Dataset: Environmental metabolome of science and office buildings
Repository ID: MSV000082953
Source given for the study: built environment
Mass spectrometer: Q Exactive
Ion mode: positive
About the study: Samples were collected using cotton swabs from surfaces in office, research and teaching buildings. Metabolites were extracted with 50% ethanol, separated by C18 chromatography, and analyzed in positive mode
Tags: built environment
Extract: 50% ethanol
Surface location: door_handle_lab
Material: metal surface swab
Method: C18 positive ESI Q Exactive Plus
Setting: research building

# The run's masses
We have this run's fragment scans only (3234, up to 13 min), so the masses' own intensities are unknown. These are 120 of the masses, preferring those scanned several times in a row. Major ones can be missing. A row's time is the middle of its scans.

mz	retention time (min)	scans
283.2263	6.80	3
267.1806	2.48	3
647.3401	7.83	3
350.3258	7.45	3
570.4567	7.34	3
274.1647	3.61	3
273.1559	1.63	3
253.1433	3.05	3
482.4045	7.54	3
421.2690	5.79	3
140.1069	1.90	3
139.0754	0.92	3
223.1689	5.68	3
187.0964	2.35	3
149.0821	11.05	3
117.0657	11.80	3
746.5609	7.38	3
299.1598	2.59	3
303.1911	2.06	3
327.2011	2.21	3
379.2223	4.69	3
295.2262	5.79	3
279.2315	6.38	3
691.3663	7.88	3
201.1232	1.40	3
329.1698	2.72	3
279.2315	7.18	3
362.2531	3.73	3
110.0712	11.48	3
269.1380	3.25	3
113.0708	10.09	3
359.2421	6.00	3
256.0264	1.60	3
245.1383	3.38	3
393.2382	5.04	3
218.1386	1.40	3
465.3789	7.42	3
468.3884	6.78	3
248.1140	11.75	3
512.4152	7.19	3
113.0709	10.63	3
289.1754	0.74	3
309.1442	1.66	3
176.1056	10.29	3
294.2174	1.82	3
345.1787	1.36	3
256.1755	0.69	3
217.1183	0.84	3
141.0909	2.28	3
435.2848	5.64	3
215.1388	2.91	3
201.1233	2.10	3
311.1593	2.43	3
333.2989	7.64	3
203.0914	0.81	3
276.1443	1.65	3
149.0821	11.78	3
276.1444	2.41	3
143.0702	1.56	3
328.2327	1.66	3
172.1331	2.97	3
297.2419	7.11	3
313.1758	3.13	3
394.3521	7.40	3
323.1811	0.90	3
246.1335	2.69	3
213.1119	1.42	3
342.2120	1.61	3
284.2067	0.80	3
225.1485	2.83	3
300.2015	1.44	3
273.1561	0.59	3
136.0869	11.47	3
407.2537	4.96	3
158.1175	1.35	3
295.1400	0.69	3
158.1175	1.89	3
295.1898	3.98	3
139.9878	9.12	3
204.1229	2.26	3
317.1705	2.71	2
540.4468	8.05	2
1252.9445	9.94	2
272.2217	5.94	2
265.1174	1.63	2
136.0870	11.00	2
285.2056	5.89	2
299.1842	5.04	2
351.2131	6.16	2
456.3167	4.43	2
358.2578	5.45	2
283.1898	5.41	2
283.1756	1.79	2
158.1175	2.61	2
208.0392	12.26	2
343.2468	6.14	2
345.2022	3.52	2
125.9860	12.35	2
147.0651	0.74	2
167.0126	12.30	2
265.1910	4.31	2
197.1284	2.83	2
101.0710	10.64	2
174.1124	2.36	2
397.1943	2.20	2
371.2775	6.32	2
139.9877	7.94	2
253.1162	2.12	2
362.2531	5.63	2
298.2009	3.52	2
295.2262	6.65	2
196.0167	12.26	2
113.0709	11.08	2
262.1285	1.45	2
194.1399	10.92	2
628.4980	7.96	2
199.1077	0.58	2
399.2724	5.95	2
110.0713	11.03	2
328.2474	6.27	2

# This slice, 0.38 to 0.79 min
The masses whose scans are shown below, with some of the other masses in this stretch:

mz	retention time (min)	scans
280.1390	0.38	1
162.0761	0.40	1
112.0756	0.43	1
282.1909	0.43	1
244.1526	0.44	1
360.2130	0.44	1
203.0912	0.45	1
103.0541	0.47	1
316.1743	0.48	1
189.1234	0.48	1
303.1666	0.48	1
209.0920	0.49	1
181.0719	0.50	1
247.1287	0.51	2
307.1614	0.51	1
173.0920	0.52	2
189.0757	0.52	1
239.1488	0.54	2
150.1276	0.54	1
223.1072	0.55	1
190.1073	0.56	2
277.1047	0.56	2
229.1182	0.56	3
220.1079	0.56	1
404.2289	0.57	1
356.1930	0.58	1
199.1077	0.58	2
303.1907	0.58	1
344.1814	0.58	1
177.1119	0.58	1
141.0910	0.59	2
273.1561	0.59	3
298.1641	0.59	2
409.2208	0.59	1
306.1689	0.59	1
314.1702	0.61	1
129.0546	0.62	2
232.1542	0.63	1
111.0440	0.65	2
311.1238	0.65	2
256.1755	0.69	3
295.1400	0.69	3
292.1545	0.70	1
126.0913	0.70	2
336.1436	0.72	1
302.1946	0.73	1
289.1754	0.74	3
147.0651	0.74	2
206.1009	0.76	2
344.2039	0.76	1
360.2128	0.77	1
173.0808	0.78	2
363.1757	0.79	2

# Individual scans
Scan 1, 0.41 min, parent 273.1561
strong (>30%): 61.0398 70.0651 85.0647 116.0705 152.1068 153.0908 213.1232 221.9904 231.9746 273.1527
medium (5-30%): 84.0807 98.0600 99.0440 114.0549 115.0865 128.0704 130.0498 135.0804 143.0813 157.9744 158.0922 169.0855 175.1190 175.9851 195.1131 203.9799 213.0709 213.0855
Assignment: By mass alone: 158.0922 C6H12N3O2+, 152.1068 C9H14NO+, 143.0813 C6H11N2O2+, 135.0804 C9H11O+, 130.0498 C5H8NO3+, 128.0704 C6H10NO2+, 116.0705 C5H10NO2+, 115.0865 C5H11N2O+, 114.0549 C5H8NO2+, 99.0440 C5H7O2+, 98.0600 C5H8NO+, 85.0647 C5H9O+, 84.0807 C5H10N+, 70.0651 C4H8N+. Formula: undetermined. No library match.

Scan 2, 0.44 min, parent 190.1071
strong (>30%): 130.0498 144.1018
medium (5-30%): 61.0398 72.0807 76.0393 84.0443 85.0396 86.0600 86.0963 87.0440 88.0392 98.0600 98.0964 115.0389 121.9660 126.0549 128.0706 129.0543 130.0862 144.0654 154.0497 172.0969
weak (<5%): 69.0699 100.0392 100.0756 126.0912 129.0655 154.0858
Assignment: Ion formula C8H16NO4+; adduct and structure open. Likely class: Carboxylic acids and derivatives.
Peaks: 69.0699 C5H9+ | 72.0807 C4H10N+ | 76.0393 C2H6NO2+ | 84.0443 C4H6NO+ | 86.0600 C4H8NO+ | 86.0963 C5H12N+ | 87.0440 C4H7O2+ | 88.0392 C3H6NO2+ | 98.0600 C5H8NO+ | 98.0964 C6H12N+ | 100.0392 C4H6NO2+ | 115.0389 C5H7O3+ | 126.0549 C6H8NO2+ | 126.0912 C7H12NO+ | 128.0706 C6H10NO2+ | 129.0543 C6H9O3+ | 130.0498 C5H8NO3+ | 130.0862 C6H12NO2+ | 144.0654 C6H10NO3+ | 144.1018 C7H14NO2+ | 154.0858 C8H12NO2+ | 172.0969 C8H14NO3+

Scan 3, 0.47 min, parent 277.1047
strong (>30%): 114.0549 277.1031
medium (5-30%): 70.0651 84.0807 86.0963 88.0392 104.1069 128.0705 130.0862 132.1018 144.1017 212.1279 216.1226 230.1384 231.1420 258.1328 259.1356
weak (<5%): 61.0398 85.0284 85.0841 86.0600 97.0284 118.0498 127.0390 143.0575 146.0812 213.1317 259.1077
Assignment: By mass alone: 146.0812 C6H12NO3+, 144.1017 C7H14NO2+, 132.1018 C6H14NO2+, 130.0862 C6H12NO2+, 128.0705 C6H10NO2+, 127.0390 C6H7O3+, 118.0498 C4H8NO3+, 114.0549 C5H8NO2+, 104.1069 C5H14NO+, 97.0284 C5H5O2+, 88.0392 C3H6NO2+, 86.0963 C5H12N+, 86.0600 C4H8NO+, 85.0284 C4H5O2+, 84.0807 C5H10N+, 70.0651 C4H8N+. Formula: undetermined. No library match.

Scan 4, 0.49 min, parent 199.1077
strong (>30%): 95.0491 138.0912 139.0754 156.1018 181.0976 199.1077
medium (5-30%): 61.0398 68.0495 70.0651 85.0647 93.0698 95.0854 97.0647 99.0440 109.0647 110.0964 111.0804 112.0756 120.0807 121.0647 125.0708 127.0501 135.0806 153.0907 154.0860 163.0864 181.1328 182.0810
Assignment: Ion formula C9H15N2O3+; adduct and structure open.
Peaks: 68.0495 C4H6N+ | 70.0651 C4H8N+ | 85.0647 C5H9O+ | 93.0698 C7H9+ | 95.0491 C6H7O+ | 95.0854 C7H11+ | 97.0647 C6H9O+ | 99.0440 C5H7O2+ | 109.0647 C7H9O+ | 110.0964 C7H12N+ | 111.0804 C7H11O+ | 112.0756 C6H10NO+ | 120.0807 C8H10N+ | 121.0647 C8H9O+ | 125.0708 C6H9N2O+ | 127.0501 C5H7N2O2+ | 138.0912 C8H12NO+ | 139.0754 C8H11O2+ | 154.0860 C8H12NO2+ | 156.1018 C8H14NO2+ | 163.0864 C9H11N2O+ | 181.0976 C9H13N2O2+ | 182.0810 C9H12NO3+ | 199.1077 C9H15N2O3+ precursor

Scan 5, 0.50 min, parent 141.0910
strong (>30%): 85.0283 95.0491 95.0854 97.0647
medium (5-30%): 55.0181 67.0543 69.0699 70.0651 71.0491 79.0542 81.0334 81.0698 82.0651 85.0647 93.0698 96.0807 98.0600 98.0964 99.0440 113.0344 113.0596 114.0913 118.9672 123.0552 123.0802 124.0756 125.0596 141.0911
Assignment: Neutral losses: CH2O2 to 95.0854, C2H6O to 95.0491, C4H8 to 85.0283, C2H4O2 to 81.0698. By mass alone: 125.0596 C7H9O2+, 123.0802 C8H11O+, 113.0596 C6H9O2+, 99.0440 C5H7O2+, 98.0600 C5H8NO+, 97.0647 C6H9O+, 96.0807 C6H10N+, 95.0854 C7H11+, 95.0491 C6H7O+, 93.0698 C7H9+, 85.0647 C5H9O+, 85.0283 C4H5O2+, 82.0651 C5H8N+, 81.0698 C6H9+, 81.0334 C5H5O+, 79.0542 C6H7+, 71.0491 C4H7O+, 70.0651 C4H8N+, 69.0699 C5H9+, 67.0543 C5H7+, 55.0181 C3H3O+. Formula: undetermined. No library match.

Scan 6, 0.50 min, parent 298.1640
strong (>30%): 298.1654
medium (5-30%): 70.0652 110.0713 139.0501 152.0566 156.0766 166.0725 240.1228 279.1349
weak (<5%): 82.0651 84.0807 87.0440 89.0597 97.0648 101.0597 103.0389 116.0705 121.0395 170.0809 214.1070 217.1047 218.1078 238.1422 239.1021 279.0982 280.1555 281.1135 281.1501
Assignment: Neutral losses: C2H4O2 to 238.1422. By mass alone: 170.0809 C8H12NO3+, 166.0725 C6H8N5O+, 116.0705 C5H10NO2+, 110.0713 C5H8N3+, 103.0389 C4H7O3+, 101.0597 C5H9O2+, 97.0648 C6H9O+, 89.0597 C4H9O2+, 87.0440 C4H7O2+, 84.0807 C5H10N+, 82.0651 C5H8N+, 70.0652 C4H8N+. Formula: undetermined. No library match.

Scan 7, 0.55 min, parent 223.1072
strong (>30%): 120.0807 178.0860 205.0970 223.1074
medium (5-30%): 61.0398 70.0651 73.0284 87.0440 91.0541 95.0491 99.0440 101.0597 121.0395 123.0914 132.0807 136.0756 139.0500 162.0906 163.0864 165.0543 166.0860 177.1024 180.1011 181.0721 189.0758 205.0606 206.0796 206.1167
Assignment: Ion C11H15N2O3+, likely [M+H]+ of C11H14N2O3; structure open.
Chance of each structure for C11H14N2O3 [M+H]+: 17% Glycyl-phenylalanine, NCC(=O)NC(Cc1ccccc1)C(=O)O | 83% something else
Peaks: 70.0651 C4H8N+ | 73.0284 C3H5O2+ | 87.0440 C4H7O2+ | 91.0541 C7H7+ | 95.0491 C6H7O+ | 99.0440 C5H7O2+ | 101.0597 C5H9O2+ | 120.0807 C8H10N+ | 121.0395 C6H5N2O+ | 123.0914 C7H11N2+ | 132.0807 C9H10N+ | 136.0756 C8H10NO+ | 139.0500 C6H7N2O2+ | 162.0906 C10H12NO+ | 163.0864 C9H11N2O+ | 165.0543 C9H9O3+ | 166.0860 C9H12NO2+ | 177.1024 C10H13N2O+ | 178.0860 C10H12NO2+ | 180.1011 C10H14NO2+ | 205.0970 C11H13N2O2+ | 223.1074 C11H15N2O3+ precursor

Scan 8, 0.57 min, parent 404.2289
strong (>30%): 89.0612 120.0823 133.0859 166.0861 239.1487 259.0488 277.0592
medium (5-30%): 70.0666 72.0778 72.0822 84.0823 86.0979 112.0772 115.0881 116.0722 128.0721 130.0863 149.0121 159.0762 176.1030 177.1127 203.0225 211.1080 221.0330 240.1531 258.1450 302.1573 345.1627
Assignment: Best ion formula, uncertain: C20H30N5O4+.

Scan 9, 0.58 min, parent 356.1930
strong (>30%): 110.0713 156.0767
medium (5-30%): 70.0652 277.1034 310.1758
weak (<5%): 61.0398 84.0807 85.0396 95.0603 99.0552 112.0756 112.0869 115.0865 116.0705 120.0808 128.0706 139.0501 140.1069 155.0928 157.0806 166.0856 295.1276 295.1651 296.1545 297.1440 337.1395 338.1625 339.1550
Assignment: Best ion formula, uncertain: C15H26N5O5+.
Chance of each structure for C15H25N5O5 [M+H]+: 12% CCC(C)C(NC(=O)C(N)CO)C(=O)NC(Cc1cnc[nH]1)C(=O)O | 88% something else
Peaks: 70.0652 C4H8N+ | 110.0713 C5H8N3+ | 112.0869 C5H10N3+ | 156.0767 C6H10N3O2+

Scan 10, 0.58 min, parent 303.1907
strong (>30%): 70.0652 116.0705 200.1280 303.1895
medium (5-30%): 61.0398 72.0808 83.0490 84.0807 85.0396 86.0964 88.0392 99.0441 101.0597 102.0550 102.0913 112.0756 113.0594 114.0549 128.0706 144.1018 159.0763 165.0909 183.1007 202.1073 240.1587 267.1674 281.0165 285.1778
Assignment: Ion C14H27N2O5+, likely [M+H]+ of C14H26N2O5; structure open.
Peaks: 70.0652 C4H8N+ | 72.0808 C4H10N+ | 83.0490 C5H7O+ | 84.0807 C5H10N+ | 85.0396 C3H5N2O+ | 86.0964 C5H12N+ | 88.0392 C3H6NO2+ | 99.0441 C5H7O2+ | 101.0597 C5H9O2+ | 102.0550 C4H8NO2+ | 102.0913 C5H12NO+ | 112.0756 C6H10NO+ | 113.0594 C6H9O2+ | 114.0549 C5H8NO2+ | 116.0705 C5H10NO2+ | 128.0706 C6H10NO2+ | 144.1018 C7H14NO2+ | 159.0763 C6H11N2O3+ | 165.0909 C10H13O2+ | 183.1007 C10H15O3+ | 200.1280 C10H18NO3+ | 202.1073 C9H16NO4+ | 240.1587 C13H22NO3+ | 303.1895 C14H27N2O5+ precursor

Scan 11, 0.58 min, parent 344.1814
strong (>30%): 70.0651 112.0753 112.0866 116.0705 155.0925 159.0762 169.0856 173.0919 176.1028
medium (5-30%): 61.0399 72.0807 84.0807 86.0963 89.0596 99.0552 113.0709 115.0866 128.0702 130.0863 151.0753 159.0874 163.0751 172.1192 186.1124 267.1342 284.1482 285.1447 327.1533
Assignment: Ion C15H26N3O6+, likely [M+H]+ of C15H25N3O6; structure open.
Peaks: 70.0651 C4H8N+ | 72.0807 C4H10N+ | 84.0807 C5H10N+ | 86.0963 C5H12N+ | 89.0596 C4H9O2+ | 99.0552 C4H7N2O+ | 112.0753 C6H10NO+ | 112.0866 C5H10N3+ | 113.0709 C5H9N2O+ | 115.0866 C5H11N2O+ | 116.0705 C5H10NO2+ | 128.0702 C6H10NO2+ | 130.0863 C6H12NO2+ | 151.0753 C9H11O2+ | 159.0762 C6H11N2O3+ | 163.0751 C10H11O2+ | 169.0856 C9H13O3+ | 173.0919 C7H13N2O3+ | 176.1028 C6H14N3O3+ | 186.1124 C9H16NO3+ | 267.1342 C13H19N2O4+ | 284.1482 C14H22NO5+ | 285.1447 C13H21N2O5+

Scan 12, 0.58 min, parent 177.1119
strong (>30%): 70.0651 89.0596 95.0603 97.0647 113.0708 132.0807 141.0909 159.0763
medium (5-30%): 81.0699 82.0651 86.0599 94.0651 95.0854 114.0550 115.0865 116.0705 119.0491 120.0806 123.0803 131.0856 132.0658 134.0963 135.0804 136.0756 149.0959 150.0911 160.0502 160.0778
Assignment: Possibly a dimer of the ion at 89.0596. Neutral losses: 2 H2O to 141.0909, 3 H2O to 123.0803. By mass alone: 134.0963 C9H12N+, 132.0807 C9H10N+, 132.0658 C5H10NO3+, 120.0806 C8H10N+, 116.0705 C5H10NO2+, 115.0865 C5H11N2O+, 95.0603 C5H7N2+, 94.0651 C6H8N+, 89.0596 C4H9O2+, 82.0651 C5H8N+, 70.0651 C4H8N+. Formula: undetermined. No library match.

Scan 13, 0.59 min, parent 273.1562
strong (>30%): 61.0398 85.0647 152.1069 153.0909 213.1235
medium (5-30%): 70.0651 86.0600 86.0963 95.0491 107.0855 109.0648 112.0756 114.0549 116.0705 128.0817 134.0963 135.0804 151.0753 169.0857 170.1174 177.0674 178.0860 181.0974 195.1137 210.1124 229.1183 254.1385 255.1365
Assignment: By mass alone: 170.1174 C9H16NO2+, 152.1069 C9H14NO+, 135.0804 C9H11O+, 134.0963 C9H12N+, 128.0817 C5H10N3O+, 116.0705 C5H10NO2+, 114.0549 C5H8NO2+, 112.0756 C6H10NO+, 109.0648 C7H9O+, 107.0855 C8H11+, 95.0491 C6H7O+, 86.0963 C5H12N+, 86.0600 C4H8NO+, 85.0647 C5H9O+, 70.0651 C4H8N+. Formula: undetermined. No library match.

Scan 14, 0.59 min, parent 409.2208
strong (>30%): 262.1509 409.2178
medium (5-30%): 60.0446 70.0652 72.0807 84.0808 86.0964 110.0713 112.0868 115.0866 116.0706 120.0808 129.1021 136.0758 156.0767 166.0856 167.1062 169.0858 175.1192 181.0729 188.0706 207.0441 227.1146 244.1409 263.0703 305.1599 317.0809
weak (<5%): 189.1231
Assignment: By mass alone: 156.0767 C6H10N3O2+, 136.0758 C8H10NO+, 129.1021 C6H13N2O+, 120.0808 C8H10N+, 116.0706 C5H10NO2+, 115.0866 C5H11N2O+, 112.0868 C5H10N3+, 110.0713 C5H8N3+, 86.0964 C5H12N+, 84.0808 C5H10N+, 72.0807 C4H10N+, 70.0652 C4H8N+, 60.0446 C2H6NO+. Formula: undetermined. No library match.

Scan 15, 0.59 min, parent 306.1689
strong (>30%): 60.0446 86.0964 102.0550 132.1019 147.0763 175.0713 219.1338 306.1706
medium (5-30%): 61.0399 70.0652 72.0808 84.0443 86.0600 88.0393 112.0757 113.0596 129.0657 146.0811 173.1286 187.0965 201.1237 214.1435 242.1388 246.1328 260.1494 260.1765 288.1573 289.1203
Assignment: Neutral losses: H2O to 288.1573. By mass alone: 173.1286 C8H17N2O2+, 146.0811 C6H12NO3+, 132.1019 C6H14NO2+, 129.0657 C5H9N2O2+, 113.0596 C6H9O2+, 112.0757 C6H10NO+, 102.0550 C4H8NO2+, 88.0393 C3H6NO2+, 86.0964 C5H12N+, 86.0600 C4H8NO+, 84.0443 C4H6NO+, 72.0808 C4H10N+, 70.0652 C4H8N+, 60.0446 C2H6NO+. Formula: undetermined. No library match.

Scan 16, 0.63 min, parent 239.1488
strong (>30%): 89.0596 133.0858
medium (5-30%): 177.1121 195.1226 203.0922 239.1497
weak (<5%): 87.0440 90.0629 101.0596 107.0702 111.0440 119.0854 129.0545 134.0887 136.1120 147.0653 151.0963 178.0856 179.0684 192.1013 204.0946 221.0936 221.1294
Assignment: Likely pentaethylene glycol, OCCOCCOCCOCCOCCO (C10H22O6, [M+H]+). Likely class: Organooxygen compounds.
Chance of each structure for C10H22O6 [M+H]+: 83% pentaethylene glycol, OCCOCCOCCOCCOCCO | 17% something else
Peaks: 89.0596 C4H9O2+ from *CCOCCO | 133.0858 C6H13O3+ from *CCOCCOCCO | 177.1121 C8H17O4+ from *CCOCCOCCOCCO | 195.1226 C8H19O5+ | 239.1497 C10H23O6+ precursor

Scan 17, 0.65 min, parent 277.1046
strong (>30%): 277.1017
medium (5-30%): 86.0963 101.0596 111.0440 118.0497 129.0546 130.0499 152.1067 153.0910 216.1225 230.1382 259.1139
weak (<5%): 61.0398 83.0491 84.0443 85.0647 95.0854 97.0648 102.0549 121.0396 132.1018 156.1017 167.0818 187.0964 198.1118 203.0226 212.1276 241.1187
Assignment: Appears at about the same time as scan 16, and together they fit one molecule, C10H22O6, as [M+H]+ there and [M+K]+ here. From this scan alone: By mass alone: 167.0818 C8H11N2O2+, 156.1017 C8H14NO2+, 132.1018 C6H14NO2+, 130.0499 C5H8NO3+, 129.0546 C6H9O3+, 118.0497 C4H8NO3+, 111.0440 C6H7O2+, 102.0549 C4H8NO2+, 101.0596 C5H9O2+, 97.0648 C6H9O+, 95.0854 C7H11+, 86.0963 C5H12N+, 85.0647 C5H9O+, 84.0443 C4H6NO+, 83.0491 C5H7O+. Formula: undetermined. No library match.

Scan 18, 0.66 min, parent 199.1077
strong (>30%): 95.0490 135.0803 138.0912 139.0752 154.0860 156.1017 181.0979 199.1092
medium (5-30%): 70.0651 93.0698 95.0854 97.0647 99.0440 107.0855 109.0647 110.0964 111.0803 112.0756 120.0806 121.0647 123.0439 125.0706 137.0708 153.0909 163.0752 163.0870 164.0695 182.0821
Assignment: Neutral losses: H2O to 181.0979, 2 H2O to 163.0870, HNCO to 156.1017, CH3NO to 154.0860. Ranked ion formulas (unconfirmed): C9H15N2O3+, score 0.94. If right, neutral C9H14N2O3, [M+H]+. If C9H15N2O3+: fragment formulas: 181.0979 C9H13N2O2+, 164.0695 C9H10NO2+, 163.0870 C9H11N2O+, 156.1017 C8H14NO2+, 154.0860 C8H12NO2+, 139.0752 C8H11O2+, 138.0912 C8H12NO+, 137.0708 C7H9N2O+, 125.0706 C6H9N2O+, 123.0439 C7H7O2+, 121.0647 C8H9O+, 120.0806 C8H10N+, 112.0756 C6H10NO+, 111.0803 C7H11O+, 110.0964 C7H12N+, 109.0647 C7H9O+, 107.0855 C8H11+, 99.0440 C5H7O2+, 97.0647 C6H9O+, 95.0854 C7H11+, 95.0490 C6H7O+, 93.0698 C7H9+, 70.0651 C4H8N+. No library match. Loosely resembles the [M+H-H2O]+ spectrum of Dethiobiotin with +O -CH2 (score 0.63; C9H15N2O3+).

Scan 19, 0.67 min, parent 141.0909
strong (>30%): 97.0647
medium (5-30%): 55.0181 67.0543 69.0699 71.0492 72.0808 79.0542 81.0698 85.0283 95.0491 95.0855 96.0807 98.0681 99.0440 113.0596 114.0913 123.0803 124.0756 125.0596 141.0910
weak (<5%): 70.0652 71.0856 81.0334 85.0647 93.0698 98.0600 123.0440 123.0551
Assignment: Ion formula C8H13O2+; adduct and structure open.
Peaks: 55.0181 C3H3O+ | 67.0543 C5H7+ | 69.0699 C5H9+ | 71.0492 C4H7O+ | 79.0542 C6H7+ | 81.0698 C6H9+ | 85.0283 C4H5O2+ | 95.0491 C6H7O+ | 95.0855 C7H11+ | 97.0647 C6H9O+ | 99.0440 C5H7O2+ | 113.0596 C6H9O2+ | 123.0803 C8H11O+ | 125.0596 C7H9O2+ | 141.0910 C8H13O2+ precursor

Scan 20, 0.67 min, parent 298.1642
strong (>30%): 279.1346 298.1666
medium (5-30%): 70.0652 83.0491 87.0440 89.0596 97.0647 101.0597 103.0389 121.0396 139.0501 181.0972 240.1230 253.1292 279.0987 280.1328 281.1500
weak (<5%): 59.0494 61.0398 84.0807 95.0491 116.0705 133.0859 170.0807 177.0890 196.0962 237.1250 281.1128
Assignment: By mass alone: 170.0807 C8H12NO3+, 133.0859 C6H13O3+, 116.0705 C5H10NO2+, 103.0389 C4H7O3+, 101.0597 C5H9O2+, 97.0647 C6H9O+, 95.0491 C6H7O+, 89.0596 C4H9O2+, 87.0440 C4H7O2+, 84.0807 C5H10N+, 83.0491 C5H7O+, 70.0652 C4H8N+, 59.0494 C3H7O+. Formula: undetermined. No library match.

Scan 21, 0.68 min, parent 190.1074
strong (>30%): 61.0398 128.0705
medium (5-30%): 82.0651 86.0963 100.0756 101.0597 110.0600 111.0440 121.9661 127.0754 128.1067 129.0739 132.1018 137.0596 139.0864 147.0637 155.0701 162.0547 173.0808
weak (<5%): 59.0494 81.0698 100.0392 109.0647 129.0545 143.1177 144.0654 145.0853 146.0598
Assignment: Ion formula C8H16NO4+; adduct and structure open.
Peaks: 82.0651 C5H8N+ | 86.0963 C5H12N+ | 100.0756 C5H10NO+ | 101.0597 C5H9O2+ | 110.0600 C6H8NO+ | 111.0440 C6H7O2+ | 127.0754 C7H11O2+ | 128.0705 C6H10NO2+ | 128.1067 C7H14NO+ | 129.0545 C6H9O3+ | 132.1018 C6H14NO2+ | 137.0596 C8H9O2+ | 155.0701 C8H11O3+ | 173.0808 C8H13O4+

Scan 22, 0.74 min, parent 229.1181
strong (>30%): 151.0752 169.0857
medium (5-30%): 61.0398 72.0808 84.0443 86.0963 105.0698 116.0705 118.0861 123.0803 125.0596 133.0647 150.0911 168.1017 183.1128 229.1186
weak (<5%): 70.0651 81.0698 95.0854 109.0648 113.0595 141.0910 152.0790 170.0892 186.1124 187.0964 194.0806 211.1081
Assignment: Ion formula C10H17N2O4+; adduct and structure open.
Peaks: 72.0808 C4H10N+ | 84.0443 C4H6NO+ | 86.0963 C5H12N+ | 105.0698 C8H9+ | 116.0705 C5H10NO2+ | 118.0861 C5H12NO2+ | 123.0803 C8H11O+ | 125.0596 C7H9O2+ | 133.0647 C9H9O+ | 150.0911 C9H12NO+ | 151.0752 C9H11O2+ | 168.1017 C9H14NO2+ | 169.0857 C9H13O3+ | 183.1128 C9H15N2O2+ | 186.1124 C9H16NO3+ | 229.1186 C10H17N2O4+ precursor

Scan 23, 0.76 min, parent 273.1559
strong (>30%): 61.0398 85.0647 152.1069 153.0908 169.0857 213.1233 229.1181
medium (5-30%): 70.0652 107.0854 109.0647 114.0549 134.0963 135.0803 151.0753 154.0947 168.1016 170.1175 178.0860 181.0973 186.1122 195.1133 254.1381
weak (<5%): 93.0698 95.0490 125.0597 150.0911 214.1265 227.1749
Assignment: By mass alone: 170.1175 C9H16NO2+, 152.1069 C9H14NO+, 135.0803 C9H11O+, 134.0963 C9H12N+, 114.0549 C5H8NO2+, 109.0647 C7H9O+, 107.0854 C8H11+, 85.0647 C5H9O+, 70.0652 C4H8N+. Ranked ion formulas (unconfirmed): C11H21N4O4+, score 0.17. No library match.

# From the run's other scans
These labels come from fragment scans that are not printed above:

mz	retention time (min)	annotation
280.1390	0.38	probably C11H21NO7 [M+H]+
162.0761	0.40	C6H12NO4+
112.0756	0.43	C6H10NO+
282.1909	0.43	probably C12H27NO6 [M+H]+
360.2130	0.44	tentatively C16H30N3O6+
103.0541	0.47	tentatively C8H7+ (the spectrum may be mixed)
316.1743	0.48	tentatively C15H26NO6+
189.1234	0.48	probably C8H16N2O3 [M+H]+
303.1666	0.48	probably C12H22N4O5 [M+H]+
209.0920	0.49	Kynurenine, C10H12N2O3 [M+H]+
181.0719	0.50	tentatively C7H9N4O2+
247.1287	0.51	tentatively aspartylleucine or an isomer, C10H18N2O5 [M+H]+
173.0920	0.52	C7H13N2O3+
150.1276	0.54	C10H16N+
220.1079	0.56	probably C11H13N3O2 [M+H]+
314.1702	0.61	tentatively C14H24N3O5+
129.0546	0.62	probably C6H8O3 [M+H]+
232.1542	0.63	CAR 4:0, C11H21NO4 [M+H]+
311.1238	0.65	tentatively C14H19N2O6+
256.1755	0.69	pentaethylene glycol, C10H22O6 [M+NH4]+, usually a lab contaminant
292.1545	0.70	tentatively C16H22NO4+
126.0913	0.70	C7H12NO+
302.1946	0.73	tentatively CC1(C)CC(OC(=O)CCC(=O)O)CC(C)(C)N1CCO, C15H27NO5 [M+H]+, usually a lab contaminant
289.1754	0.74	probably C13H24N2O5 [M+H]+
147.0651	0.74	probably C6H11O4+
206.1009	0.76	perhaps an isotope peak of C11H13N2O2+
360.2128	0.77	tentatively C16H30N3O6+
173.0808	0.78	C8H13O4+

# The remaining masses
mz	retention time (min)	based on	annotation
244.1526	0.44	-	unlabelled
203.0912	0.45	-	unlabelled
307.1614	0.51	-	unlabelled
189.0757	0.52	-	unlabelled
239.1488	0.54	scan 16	likely pentaethylene glycol, C10H22O6 [M+H]+, usually a lab contaminant
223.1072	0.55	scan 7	probably C11H14N2O3 [M+H]+
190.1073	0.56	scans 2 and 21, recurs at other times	C8H16NO4+ (perhaps background, or a peak's tail)
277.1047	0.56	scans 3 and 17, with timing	probably [M+K]+ of the molecule that gives 239.1488 (likely pentaethylene glycol), usually a lab contaminant
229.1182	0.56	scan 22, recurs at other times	C10H17N2O4+ (perhaps background, or a peak's tail)
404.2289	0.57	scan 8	tentatively C20H30N5O4+
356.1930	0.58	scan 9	tentatively C15H26N5O5+
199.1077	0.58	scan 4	C9H15N2O3+
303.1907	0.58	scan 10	probably C14H26N2O5 [M+H]+
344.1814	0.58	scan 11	probably C15H25N3O6 [M+H]+
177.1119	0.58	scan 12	unlabelled
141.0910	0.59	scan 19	C8H13O2+
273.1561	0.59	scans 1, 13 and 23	unlabelled
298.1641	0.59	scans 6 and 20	unlabelled
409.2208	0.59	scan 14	unlabelled
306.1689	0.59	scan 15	unlabelled
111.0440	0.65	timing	probably [M+H-H2O]+ of the molecule that gives 129.0546 (C6H8O3)
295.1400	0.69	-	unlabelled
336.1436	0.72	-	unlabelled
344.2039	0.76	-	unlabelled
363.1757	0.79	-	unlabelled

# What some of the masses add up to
- At 0.54 min, 2 masses probably come from one molecule, likely pentaethylene glycol (C10H22O6), usually a lab contaminant: 239.1488 [M+H]+ and 277.1047 [M+K]+.
- At 0.62 min, 2 masses probably come from one molecule, C6H8O3: 129.0546 [M+H]+ and 111.0440 [M+H-H2O]+.